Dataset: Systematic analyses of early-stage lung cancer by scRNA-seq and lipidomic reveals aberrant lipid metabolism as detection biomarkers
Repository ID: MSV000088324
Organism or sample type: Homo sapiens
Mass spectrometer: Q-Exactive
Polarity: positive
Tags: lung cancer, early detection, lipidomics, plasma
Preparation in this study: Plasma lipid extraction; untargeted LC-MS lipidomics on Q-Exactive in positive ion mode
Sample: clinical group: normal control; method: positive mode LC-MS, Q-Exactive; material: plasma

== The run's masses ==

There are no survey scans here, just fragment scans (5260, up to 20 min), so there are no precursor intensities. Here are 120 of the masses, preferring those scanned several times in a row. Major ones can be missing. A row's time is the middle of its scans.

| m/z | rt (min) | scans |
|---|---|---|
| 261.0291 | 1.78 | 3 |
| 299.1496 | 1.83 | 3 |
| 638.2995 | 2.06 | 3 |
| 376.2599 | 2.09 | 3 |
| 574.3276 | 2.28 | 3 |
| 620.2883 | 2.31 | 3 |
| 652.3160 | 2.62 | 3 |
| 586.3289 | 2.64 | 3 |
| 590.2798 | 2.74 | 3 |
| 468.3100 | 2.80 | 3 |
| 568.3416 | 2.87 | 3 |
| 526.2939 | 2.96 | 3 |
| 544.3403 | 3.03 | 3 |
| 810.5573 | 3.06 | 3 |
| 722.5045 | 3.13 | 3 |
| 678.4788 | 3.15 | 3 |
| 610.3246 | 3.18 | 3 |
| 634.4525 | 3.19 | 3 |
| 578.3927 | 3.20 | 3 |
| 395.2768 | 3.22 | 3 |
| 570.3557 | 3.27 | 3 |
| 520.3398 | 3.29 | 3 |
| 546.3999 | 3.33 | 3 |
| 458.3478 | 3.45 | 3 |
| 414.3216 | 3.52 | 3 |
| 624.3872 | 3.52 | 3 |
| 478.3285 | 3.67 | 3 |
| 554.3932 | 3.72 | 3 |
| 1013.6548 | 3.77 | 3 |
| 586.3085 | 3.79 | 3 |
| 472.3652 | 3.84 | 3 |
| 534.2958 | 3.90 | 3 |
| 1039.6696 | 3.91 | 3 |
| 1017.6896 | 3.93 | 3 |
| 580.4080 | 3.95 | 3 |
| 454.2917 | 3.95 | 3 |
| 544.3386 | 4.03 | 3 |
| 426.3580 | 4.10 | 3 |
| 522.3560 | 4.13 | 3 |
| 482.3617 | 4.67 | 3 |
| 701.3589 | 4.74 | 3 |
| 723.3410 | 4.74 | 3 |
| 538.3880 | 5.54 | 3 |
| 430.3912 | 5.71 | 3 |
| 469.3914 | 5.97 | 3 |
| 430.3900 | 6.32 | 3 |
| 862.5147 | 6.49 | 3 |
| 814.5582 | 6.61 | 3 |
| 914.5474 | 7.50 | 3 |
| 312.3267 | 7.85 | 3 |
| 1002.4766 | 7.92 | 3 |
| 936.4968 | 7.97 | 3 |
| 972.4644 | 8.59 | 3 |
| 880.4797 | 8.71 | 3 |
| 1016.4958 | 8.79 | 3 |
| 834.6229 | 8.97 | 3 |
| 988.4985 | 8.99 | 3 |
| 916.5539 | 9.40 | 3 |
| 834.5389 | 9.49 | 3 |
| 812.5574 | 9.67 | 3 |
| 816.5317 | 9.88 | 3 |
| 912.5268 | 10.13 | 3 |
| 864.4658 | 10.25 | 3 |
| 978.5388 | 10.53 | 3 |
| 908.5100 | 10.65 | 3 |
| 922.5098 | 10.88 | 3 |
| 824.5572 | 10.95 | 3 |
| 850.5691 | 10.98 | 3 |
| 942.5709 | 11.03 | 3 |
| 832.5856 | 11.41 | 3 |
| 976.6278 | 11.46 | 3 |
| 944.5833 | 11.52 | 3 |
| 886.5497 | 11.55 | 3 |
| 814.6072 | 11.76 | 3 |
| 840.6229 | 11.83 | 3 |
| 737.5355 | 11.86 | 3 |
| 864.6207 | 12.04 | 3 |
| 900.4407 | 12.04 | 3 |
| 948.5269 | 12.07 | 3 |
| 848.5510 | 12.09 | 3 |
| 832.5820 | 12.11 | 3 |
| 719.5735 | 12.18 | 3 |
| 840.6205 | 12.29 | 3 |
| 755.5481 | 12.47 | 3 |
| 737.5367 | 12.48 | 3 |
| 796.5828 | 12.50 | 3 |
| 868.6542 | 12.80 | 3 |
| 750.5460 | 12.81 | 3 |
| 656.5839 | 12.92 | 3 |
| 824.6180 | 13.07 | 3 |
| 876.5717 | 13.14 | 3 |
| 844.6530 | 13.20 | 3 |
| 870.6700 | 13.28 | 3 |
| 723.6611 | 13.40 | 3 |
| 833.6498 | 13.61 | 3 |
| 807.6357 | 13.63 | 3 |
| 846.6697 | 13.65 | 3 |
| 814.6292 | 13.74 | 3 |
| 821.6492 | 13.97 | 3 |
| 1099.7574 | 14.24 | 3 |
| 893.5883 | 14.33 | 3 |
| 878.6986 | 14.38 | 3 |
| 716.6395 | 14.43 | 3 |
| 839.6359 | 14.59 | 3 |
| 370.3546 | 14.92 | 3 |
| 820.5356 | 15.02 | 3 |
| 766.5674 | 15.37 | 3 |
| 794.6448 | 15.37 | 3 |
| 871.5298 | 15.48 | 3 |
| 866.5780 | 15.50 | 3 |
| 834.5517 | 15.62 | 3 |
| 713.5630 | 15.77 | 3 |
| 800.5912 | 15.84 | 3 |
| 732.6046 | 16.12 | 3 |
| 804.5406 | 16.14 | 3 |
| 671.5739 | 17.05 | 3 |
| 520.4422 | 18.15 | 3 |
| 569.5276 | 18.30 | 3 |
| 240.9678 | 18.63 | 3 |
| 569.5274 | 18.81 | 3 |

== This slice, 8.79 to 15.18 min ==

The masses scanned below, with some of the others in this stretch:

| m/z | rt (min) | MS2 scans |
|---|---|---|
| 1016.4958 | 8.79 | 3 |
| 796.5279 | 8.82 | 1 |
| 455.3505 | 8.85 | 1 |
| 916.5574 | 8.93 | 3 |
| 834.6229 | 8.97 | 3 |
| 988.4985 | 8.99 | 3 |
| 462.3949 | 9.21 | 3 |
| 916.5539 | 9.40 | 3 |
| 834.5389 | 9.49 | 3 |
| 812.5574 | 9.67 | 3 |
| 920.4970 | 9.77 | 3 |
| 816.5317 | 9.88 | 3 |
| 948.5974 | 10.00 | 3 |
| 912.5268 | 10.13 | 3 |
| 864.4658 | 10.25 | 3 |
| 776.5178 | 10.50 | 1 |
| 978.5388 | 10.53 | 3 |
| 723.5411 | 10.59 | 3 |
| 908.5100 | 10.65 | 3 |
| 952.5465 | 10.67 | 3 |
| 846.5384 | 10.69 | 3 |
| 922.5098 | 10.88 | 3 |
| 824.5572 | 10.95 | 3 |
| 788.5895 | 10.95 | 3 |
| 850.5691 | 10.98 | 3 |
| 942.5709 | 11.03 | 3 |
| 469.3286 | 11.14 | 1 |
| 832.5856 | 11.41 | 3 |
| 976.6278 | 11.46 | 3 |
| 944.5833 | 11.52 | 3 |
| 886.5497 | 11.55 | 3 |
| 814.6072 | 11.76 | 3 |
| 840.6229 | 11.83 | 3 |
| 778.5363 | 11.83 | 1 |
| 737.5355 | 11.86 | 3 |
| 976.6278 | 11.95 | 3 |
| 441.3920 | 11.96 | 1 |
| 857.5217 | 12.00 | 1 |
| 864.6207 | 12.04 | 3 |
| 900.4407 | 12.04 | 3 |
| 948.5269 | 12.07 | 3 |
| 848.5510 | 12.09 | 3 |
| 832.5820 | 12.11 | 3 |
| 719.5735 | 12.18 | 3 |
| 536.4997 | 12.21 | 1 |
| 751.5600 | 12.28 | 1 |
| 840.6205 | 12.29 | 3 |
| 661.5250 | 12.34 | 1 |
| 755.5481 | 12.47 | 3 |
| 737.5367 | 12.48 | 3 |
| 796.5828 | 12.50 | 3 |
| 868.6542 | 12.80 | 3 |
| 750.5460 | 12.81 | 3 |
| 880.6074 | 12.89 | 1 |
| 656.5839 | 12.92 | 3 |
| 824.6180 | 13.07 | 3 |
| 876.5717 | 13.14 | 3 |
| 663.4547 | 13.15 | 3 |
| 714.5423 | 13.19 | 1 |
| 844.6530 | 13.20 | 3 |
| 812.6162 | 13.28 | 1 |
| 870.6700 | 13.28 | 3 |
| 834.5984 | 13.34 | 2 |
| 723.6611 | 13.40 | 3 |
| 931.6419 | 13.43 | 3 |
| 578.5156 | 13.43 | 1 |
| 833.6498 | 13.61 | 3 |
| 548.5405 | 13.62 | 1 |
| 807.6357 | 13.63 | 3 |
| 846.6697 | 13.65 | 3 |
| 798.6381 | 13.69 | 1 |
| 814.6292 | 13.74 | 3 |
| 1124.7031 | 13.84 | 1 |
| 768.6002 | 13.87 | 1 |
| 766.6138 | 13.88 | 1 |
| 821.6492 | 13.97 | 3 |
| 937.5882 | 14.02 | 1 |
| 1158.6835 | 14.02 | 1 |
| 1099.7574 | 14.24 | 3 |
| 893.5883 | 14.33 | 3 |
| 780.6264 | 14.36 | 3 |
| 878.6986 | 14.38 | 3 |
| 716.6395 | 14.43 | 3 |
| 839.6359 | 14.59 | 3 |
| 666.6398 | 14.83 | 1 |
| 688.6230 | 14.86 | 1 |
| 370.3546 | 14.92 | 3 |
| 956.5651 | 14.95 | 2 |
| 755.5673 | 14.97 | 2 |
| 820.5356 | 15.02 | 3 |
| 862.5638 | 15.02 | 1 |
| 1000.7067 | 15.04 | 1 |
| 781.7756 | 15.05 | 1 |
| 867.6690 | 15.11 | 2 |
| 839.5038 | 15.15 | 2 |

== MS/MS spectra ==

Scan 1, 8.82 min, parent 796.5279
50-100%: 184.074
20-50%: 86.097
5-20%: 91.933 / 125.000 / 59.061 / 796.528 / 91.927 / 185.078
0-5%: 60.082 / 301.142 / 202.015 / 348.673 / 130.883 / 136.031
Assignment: Best ion formula, uncertain: C42H80KNO8P+. This ion alone may not settle the call.
Fragment ions: 86.097: C5H12N+ | 796.528: C42H80KNO8P+ precursor

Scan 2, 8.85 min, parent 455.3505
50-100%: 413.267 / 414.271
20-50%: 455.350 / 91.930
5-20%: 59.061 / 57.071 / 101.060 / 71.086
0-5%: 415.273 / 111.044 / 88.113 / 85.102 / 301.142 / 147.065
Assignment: Composition C28H48NaO3+; not identified further. This ion alone may not settle the call. Some main peaks are unassigned, so the spectrum may be mixed.

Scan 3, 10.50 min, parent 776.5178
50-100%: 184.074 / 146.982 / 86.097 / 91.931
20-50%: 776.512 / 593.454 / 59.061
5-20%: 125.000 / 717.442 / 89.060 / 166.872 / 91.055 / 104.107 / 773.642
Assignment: Composition C42H76NNaO8P+; not identified further. Likely class: Glycerophospholipids. A better scan would help confirm this.
Fragment ions: 86.097: C5H12N+ | 91.055: C7H7+ | 104.107: C5H14NO+ | 146.982: C2H5NaO4P+

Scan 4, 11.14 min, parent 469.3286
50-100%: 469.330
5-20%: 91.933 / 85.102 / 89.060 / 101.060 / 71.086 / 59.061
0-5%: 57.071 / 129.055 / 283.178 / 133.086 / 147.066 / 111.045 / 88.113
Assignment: Small ions: 89.060 C4H9O2+, 88.113 C5H14N+, 85.102 C6H13+, 71.086 C5H11+, 59.061 C2H7N2+, 57.071 C4H9+. Commonly read as 89.060 (polyethylene glycol unit), though other structures fit.

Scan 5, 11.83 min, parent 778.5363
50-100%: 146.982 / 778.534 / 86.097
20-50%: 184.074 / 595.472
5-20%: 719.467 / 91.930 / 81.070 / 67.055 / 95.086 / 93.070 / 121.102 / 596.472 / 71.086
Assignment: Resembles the [M+Na]+ spectrum of PC 34:1 (m/z 782.5670); the precursor differs by -H4. So [M+Na]+ of C42H78NO8P. Probably four fewer hydrogens (two more double bonds or rings); the site is not known. The formula is firmer than the structure.
Fragment ions: 67.055: C5H7+ | 71.086: C5H11+ | 81.070: C6H9+ | 86.097: C5H12N+ | 93.070: C7H9+ | 95.086: C7H11+ | 121.102: C9H13+ | 146.982: C2H5NaO4P+ | 778.534: C42H78NNaO8P+ precursor

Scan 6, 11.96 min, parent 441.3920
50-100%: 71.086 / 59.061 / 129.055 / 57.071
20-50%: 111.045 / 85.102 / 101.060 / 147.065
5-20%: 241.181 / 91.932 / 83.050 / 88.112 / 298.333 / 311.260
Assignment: Ion C27H53O4+, likely [M+H]+ of C27H52O4; structure open. Likely class: Fatty Acyls.
Structure candidates for C27H52O4 [M+H]+, most likely first: CCCCCCCCCCCCCOC(=O)CCCCC(=O)OCCCCCCCC (in silico) (0.14) | other (0.86)
Fragment ions: 57.071: C4H9+ | 71.086: C5H11+ | 83.050: C5H7O+ | 85.102: C6H13+ | 101.060: C5H9O2+ | 111.045: C6H7O2+ | 129.055: C6H9O3+ | 147.065: C6H11O4+ | 241.181: C14H25O3+ | 311.260: C19H35O3+

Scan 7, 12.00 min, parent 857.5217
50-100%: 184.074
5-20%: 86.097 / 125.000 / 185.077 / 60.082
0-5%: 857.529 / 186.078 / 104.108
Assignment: Small ions: 86.097 C5H12N+, 60.082 C3H10N+.

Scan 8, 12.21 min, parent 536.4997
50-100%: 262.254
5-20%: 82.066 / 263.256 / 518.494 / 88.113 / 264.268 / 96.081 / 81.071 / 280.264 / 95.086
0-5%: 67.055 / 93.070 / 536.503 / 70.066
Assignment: Ion C34H66NO3+, likely [M+H]+ of C34H65NO3; structure open. Likely class: Sphingolipids.
Fragment ions: 67.055: C5H7+ | 81.071: C6H9+ | 82.066: C5H8N+ | 88.113: C5H14N+ | 93.070: C7H9+ | 95.086: C7H11+ | 96.081: C6H10N+ | 262.254: C18H32N+ | 280.264: C18H34NO+ | 518.494: C34H64NO2+ loss of H2O | 536.503: C34H66NO3+ precursor

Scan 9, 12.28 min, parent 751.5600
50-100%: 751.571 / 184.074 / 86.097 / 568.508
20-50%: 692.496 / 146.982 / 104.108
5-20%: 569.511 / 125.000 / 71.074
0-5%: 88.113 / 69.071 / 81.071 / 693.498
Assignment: Small ions: 104.108 C5H14NO+, 88.113 C5H14N+, 86.097 C5H12N+, 69.071 C5H9+. Commonly read as 104.108 (choline), though other structures fit.

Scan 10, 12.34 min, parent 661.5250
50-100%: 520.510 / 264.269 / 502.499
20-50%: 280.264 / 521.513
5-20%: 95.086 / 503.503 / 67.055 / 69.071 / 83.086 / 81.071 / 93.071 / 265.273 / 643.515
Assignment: Composition C36H74N2O6P+; not identified further. Likely class: Organic phosphoric acids and derivatives.
Fragment ions: 67.055: C5H7+ | 69.071: C5H9+ | 81.071: C6H9+ | 83.086: C6H11+ | 93.071: C7H9+ | 95.086: C7H11+ | 264.269: C18H34N+ | 280.264: C18H34NO+ | 502.499: C34H64NO+ | 520.510: C34H66NO2+

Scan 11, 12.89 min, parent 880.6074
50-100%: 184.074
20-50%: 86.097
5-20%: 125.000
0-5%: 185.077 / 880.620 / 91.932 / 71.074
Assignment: Best ion formula, uncertain: C49H87NO10P+.
Fragment ions: 86.097: C5H12N+ | 125.000: C2H6O4P+ | 880.620: C49H87NO10P+ precursor

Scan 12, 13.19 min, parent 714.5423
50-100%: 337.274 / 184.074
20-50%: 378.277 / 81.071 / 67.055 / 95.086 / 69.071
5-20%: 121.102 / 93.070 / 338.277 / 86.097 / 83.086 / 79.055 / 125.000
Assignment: [M+H]+ of PC O-32:3, C40H76NO7P (rule-based lipid annotation).
Fragment ions: 67.055: C5H7+ | 69.071: C5H9+ | 79.055: C6H7+ | 81.071: C6H9+ | 83.086: C6H11+ | 86.097: C5H12N+ | 93.070: C7H9+ | 95.086: C7H11+ | 121.102: C9H13+ | 125.000: C2H6O4P+ | 337.274: C21H37O3+ | 378.277: C19H41NO4P+

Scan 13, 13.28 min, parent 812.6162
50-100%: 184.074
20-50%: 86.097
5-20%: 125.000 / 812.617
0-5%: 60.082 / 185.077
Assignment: [M+H]+ of PC 38:3, C46H86NO8P (rule-based lipid annotation).
Fragment ions: 86.097: C5H12N+ | 125.000: C2H6O4P+ | 812.617: C46H87NO8P+ precursor

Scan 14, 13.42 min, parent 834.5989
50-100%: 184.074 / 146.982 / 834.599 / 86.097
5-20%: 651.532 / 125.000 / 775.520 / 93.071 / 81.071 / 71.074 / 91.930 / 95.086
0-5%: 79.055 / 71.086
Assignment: Appears at about the same time as scan 13, and together they fit one molecule, C46H86NO8P, as [M+H]+ there and [M+Na]+ here. Going by this scan only: Small ions: 95.086 C7H11+, 93.071 C7H9+, 86.097 C5H12N+, 81.071 C6H9+.

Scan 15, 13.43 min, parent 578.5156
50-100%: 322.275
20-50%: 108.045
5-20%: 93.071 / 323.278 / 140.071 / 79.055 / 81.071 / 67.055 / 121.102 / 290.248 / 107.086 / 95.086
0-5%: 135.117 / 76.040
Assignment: Composition C36H68NO4+; not identified further.
Fragment ions: 67.055: C5H7+ | 76.040: C2H6NO2+ | 79.055: C6H7+ | 81.071: C6H9+ | 93.071: C7H9+ | 95.086: C7H11+ | 107.086: C8H11+ | 108.045: C6H6NO+ | 121.102: C9H13+ | 135.117: C10H15+ | 140.071: C7H10NO2+ | 290.248: C19H32NO+ | 322.275: C20H36NO2+

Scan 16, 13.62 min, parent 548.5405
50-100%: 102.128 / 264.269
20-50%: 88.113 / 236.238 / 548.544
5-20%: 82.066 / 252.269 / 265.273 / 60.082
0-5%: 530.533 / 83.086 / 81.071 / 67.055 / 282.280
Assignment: Lipid: Cer 36:1;O2 (C36H71NO3, [M+H-H2O]+).
Fragment ions: 82.066: C5H8N+ | 88.113: C5H14N+ | 102.128: C6H16N+ | 236.238: C16H30N+ | 252.269: C17H34N+ | 264.269: C18H34N+ | 548.544: C36H70NO2+ precursor

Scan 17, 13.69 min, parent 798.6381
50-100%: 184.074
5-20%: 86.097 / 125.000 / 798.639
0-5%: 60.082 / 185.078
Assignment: [M+H]+ of PC O-38:3, C46H88NO7P (rule-based lipid annotation).
Fragment ions: 86.097: C5H12N+ | 125.000: C2H6O4P+ | 798.639: C46H89NO7P+ precursor

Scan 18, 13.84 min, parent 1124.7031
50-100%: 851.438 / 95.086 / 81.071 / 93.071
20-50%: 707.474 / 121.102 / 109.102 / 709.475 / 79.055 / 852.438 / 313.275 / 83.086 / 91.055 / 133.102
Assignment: Small ions: 133.102 C10H13+, 121.102 C9H13+, 109.102 C8H13+, 95.086 C7H11+, 93.071 C7H9+, 91.055 C7H7+, 83.086 C6H11+, 81.071 C6H9+, 79.055 C6H7+. Commonly read as 91.055 (benzyl or tropylium), though other structures fit.

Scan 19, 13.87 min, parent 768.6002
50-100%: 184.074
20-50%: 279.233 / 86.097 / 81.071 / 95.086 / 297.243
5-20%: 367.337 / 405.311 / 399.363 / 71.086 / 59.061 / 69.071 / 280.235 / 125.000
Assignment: Small ions: 95.086 C7H11+, 86.097 C5H12N+, 81.071 C6H9+, 71.086 C5H11+, 69.071 C5H9+, 59.061 C2H7N2+.

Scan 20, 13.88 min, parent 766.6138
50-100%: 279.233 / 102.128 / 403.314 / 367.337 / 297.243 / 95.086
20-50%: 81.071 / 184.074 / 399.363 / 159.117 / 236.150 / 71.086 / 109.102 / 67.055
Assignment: Small ions: 159.117 C12H15+, 109.102 C8H13+, 102.128 C6H16N+, 95.086 C7H11+, 81.071 C6H9+, 71.086 C5H11+, 67.055 C5H7+.

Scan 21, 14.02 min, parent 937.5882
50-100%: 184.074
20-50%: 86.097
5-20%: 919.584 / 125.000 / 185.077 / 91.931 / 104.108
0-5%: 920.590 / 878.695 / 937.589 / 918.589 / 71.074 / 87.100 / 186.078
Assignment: Best ion formula, uncertain: C50H86N2O12P+. Likely class: Glycerophospholipids.
Fragment ions: 86.097: C5H12N+ | 104.108: C5H14NO+ | 125.000: C2H6O4P+ | 919.584: C50H84N2O11P+ loss of H2O | 937.589: C50H86N2O12P+ precursor

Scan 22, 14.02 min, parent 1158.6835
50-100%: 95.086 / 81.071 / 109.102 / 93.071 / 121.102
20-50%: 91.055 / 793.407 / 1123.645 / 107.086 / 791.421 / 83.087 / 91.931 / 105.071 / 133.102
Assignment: Small ions: 133.102 C10H13+, 121.102 C9H13+, 109.102 C8H13+, 107.086 C8H11+, 105.071 C8H9+, 95.086 C7H11+, 93.071 C7H9+, 91.055 C7H7+, 83.087 C6H11+, 81.071 C6H9+. Commonly read as 91.055 (benzyl or tropylium), though other structures fit.

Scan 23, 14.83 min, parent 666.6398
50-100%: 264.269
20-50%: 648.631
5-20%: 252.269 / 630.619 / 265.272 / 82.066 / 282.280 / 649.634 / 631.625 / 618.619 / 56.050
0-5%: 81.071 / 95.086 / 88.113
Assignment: C42H83NO4, [M+H]+: Cer 42:1;O3 or an isomer (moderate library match). Belongs to ceramide.
Fragment ions: 252.269: C17H34N+ | 264.269: C18H34N+ | 282.280: C18H36NO+ | 618.619: C41H80NO2+ loss of CH4O2 | 630.619: C42H80NO2+ loss of 2 H2O | 648.631: C42H82NO3+ loss of H2O

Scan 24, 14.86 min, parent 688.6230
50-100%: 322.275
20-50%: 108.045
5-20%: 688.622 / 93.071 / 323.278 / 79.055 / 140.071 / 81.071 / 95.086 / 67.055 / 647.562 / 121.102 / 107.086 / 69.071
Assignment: Comes out with scan 23, and together they fit one molecule, C42H83NO4, as [M+H]+ there and [M+Na]+ here. Tentatively the lipid Cer 42:1;O3 (C42H83NO4, [M+Na]+). This ion alone may not settle the call.
Fragment ions: 67.055: C5H7+ | 69.071: C5H9+ | 79.055: C6H7+ | 81.071: C6H9+ | 93.071: C7H9+ | 95.086: C7H11+ | 107.086: C8H11+ | 108.045: C6H6NO+ | 121.102: C9H13+ | 140.071: C7H10NO2+ | 688.622: C42H83NNaO4+ precursor

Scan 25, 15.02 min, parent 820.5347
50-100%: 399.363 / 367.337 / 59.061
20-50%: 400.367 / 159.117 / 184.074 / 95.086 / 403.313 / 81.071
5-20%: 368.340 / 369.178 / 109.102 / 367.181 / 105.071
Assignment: Tentatively the lipid PC 38:8;O (C46H76NO9P, [M+H]+). The selected precursor is its M+2 isotope peak.

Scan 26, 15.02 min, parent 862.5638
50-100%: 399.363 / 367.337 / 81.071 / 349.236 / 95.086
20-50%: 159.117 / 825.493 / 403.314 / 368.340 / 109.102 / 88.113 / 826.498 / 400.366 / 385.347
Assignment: Small ions: 159.117 C12H15+, 109.102 C8H13+, 95.086 C7H11+, 88.113 C5H14N+, 81.071 C6H9+.

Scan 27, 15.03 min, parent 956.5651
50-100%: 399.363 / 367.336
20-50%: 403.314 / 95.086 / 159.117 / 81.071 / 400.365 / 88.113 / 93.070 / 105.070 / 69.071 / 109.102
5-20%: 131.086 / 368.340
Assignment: Small ions: 159.117 C12H15+, 109.102 C8H13+, 105.070 C8H9+, 95.086 C7H11+, 93.070 C7H9+, 88.113 C5H14N+, 81.071 C6H9+, 69.071 C5H9+.

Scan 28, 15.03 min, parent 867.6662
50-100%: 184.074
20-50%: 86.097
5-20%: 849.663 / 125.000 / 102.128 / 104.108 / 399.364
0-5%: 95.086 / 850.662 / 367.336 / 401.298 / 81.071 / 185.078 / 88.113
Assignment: Losses from the precursor: H2O to 849.663. Small ions: 104.108 C5H14NO+, 102.128 C6H16N+, 86.097 C5H12N+.

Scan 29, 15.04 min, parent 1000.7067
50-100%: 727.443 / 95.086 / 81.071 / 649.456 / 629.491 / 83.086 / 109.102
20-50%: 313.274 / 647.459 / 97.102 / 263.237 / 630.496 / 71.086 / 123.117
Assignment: Small ions: 123.117 C9H15+, 109.102 C8H13+, 97.102 C7H13+, 95.086 C7H11+, 83.086 C6H11+, 81.071 C6H9+, 71.086 C5H11+.

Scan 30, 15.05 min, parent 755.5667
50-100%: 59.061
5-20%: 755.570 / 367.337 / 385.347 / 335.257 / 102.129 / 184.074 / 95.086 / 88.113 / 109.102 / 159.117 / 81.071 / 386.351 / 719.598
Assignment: Small ions: 159.117 C12H15+, 109.102 C8H13+, 102.129 C6H16N+, 95.086 C7H11+, 88.113 C5H14N+, 81.071 C6H9+, 59.061 C2H7N2+.

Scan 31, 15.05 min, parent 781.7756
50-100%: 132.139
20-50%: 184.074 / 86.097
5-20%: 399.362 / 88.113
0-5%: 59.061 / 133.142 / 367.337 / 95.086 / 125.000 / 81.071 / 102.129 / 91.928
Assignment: Small ions: 132.139 C7H18NO+, 88.113 C5H14N+, 86.097 C5H12N+.

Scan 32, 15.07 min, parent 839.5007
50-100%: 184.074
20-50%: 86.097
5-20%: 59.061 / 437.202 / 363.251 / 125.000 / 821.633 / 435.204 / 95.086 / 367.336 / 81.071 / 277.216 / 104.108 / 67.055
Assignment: Small ions: 104.108 C5H14NO+, 95.086 C7H11+, 86.097 C5H12N+, 81.071 C6H9+, 67.055 C5H7+, 59.061 C2H7N2+.

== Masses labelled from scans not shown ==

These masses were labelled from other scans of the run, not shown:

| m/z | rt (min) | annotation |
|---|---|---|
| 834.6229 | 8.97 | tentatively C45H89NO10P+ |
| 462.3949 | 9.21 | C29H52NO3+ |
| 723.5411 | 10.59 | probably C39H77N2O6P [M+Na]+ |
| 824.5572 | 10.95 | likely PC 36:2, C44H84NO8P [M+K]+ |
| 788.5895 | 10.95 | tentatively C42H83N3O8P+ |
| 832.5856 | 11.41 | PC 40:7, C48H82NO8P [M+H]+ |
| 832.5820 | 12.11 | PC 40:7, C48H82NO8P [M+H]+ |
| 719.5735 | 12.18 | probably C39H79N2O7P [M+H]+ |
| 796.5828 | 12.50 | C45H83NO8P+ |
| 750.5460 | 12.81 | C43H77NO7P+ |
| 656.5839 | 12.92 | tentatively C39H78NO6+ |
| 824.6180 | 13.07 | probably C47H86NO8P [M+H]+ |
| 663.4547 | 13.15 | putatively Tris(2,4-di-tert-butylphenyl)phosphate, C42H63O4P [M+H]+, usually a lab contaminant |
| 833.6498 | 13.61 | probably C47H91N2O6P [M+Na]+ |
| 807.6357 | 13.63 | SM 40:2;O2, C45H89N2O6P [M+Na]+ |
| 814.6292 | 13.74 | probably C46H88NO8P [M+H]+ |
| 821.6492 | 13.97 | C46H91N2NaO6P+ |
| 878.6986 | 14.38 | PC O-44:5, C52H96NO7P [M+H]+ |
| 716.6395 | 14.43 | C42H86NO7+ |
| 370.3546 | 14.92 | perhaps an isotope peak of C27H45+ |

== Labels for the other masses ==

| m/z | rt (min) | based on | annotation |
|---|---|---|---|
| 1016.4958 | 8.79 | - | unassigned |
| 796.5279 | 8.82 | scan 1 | tentatively C42H80KNO8P+ |
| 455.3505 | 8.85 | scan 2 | probably C28H48NaO3+ (the spectrum may be mixed) |
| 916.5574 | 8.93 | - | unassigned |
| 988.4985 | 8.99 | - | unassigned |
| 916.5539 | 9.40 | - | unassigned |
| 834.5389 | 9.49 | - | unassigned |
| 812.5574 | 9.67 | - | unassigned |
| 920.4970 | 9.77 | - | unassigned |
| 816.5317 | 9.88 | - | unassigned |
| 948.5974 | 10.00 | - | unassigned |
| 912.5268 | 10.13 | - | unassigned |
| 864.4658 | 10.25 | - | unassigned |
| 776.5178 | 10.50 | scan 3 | probably C42H76NNaO8P+ |
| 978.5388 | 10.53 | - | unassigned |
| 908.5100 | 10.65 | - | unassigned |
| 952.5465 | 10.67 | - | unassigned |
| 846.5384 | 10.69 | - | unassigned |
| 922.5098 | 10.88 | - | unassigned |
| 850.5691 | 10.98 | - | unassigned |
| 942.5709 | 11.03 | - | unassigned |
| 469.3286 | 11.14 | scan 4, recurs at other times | unassigned (perhaps background, or a peak's tail) |
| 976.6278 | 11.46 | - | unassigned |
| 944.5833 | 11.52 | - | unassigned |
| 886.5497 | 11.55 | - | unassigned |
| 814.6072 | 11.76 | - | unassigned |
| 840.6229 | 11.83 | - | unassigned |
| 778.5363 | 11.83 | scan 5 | probably C42H78NO8P [M+Na]+ |
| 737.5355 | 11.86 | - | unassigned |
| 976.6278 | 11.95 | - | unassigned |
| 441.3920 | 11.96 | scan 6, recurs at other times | probably C27H52O4 [M+H]+ (perhaps background, or a peak's tail) |
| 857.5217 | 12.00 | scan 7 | unassigned |
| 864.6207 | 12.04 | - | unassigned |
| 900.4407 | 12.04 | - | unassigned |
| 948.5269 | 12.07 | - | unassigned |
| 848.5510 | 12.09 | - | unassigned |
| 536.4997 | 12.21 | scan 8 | probably C34H65NO3 [M+H]+ |
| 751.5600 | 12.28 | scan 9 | unassigned |
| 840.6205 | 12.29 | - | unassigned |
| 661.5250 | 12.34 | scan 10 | C36H74N2O6P+ |
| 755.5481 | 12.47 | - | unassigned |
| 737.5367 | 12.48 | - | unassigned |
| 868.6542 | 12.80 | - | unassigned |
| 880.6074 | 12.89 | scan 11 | tentatively C49H87NO10P+ |
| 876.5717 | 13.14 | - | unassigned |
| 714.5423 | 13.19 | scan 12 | PC O-32:3, C40H76NO7P [M+H]+ |
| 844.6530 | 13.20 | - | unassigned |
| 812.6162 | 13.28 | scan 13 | PC 38:3, C46H86NO8P [M+H]+ |
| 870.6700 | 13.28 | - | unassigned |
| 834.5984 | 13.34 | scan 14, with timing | probably [M+Na]+ of the molecule that gives 812.6162 (PC 38:3) |
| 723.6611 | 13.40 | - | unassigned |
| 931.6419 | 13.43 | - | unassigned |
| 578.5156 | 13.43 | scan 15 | C36H68NO4+ |
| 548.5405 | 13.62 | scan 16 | Cer 36:1;O2, C36H71NO3 [M+H-H2O]+ |
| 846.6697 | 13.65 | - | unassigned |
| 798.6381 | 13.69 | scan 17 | PC O-38:3, C46H88NO7P [M+H]+ |
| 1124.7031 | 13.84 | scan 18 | unassigned |
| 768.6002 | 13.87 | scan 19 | unassigned |
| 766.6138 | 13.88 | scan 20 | unassigned |
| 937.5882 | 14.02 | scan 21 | tentatively C50H86N2O12P+ |
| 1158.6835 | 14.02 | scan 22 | unassigned |
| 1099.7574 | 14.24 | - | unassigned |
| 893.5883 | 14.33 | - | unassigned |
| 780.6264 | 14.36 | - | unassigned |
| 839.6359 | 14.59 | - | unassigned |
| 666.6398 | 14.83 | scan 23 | tentatively Cer 42:1;O3 or an isomer, C42H83NO4 [M+H]+ |
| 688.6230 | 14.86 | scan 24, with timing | probably [M+Na]+ of the molecule that gives 666.6398 (tentatively Cer 42:1;O3 or an isomer) |
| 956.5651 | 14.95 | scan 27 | unassigned |
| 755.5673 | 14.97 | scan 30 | unassigned |
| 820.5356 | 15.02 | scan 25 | perhaps an isotope peak of C46H77NO9P+ |
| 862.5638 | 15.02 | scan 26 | unassigned |
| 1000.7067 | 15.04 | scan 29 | unassigned |
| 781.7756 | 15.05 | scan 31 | unassigned |
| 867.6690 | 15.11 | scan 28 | unassigned |
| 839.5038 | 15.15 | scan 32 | unassigned |

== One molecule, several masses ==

- At 13.28 min, 2 masses probably come from one molecule, PC 38:3 (C46H86NO8P): 812.6162 [M+H]+ and 834.5984 [M+Na]+.
- At 14.83 min, 2 masses probably come from one molecule, tentatively Cer 42:1;O3 or an isomer (C42H83NO4): 666.6398 [M+H]+ and 688.6230 [M+Na]+.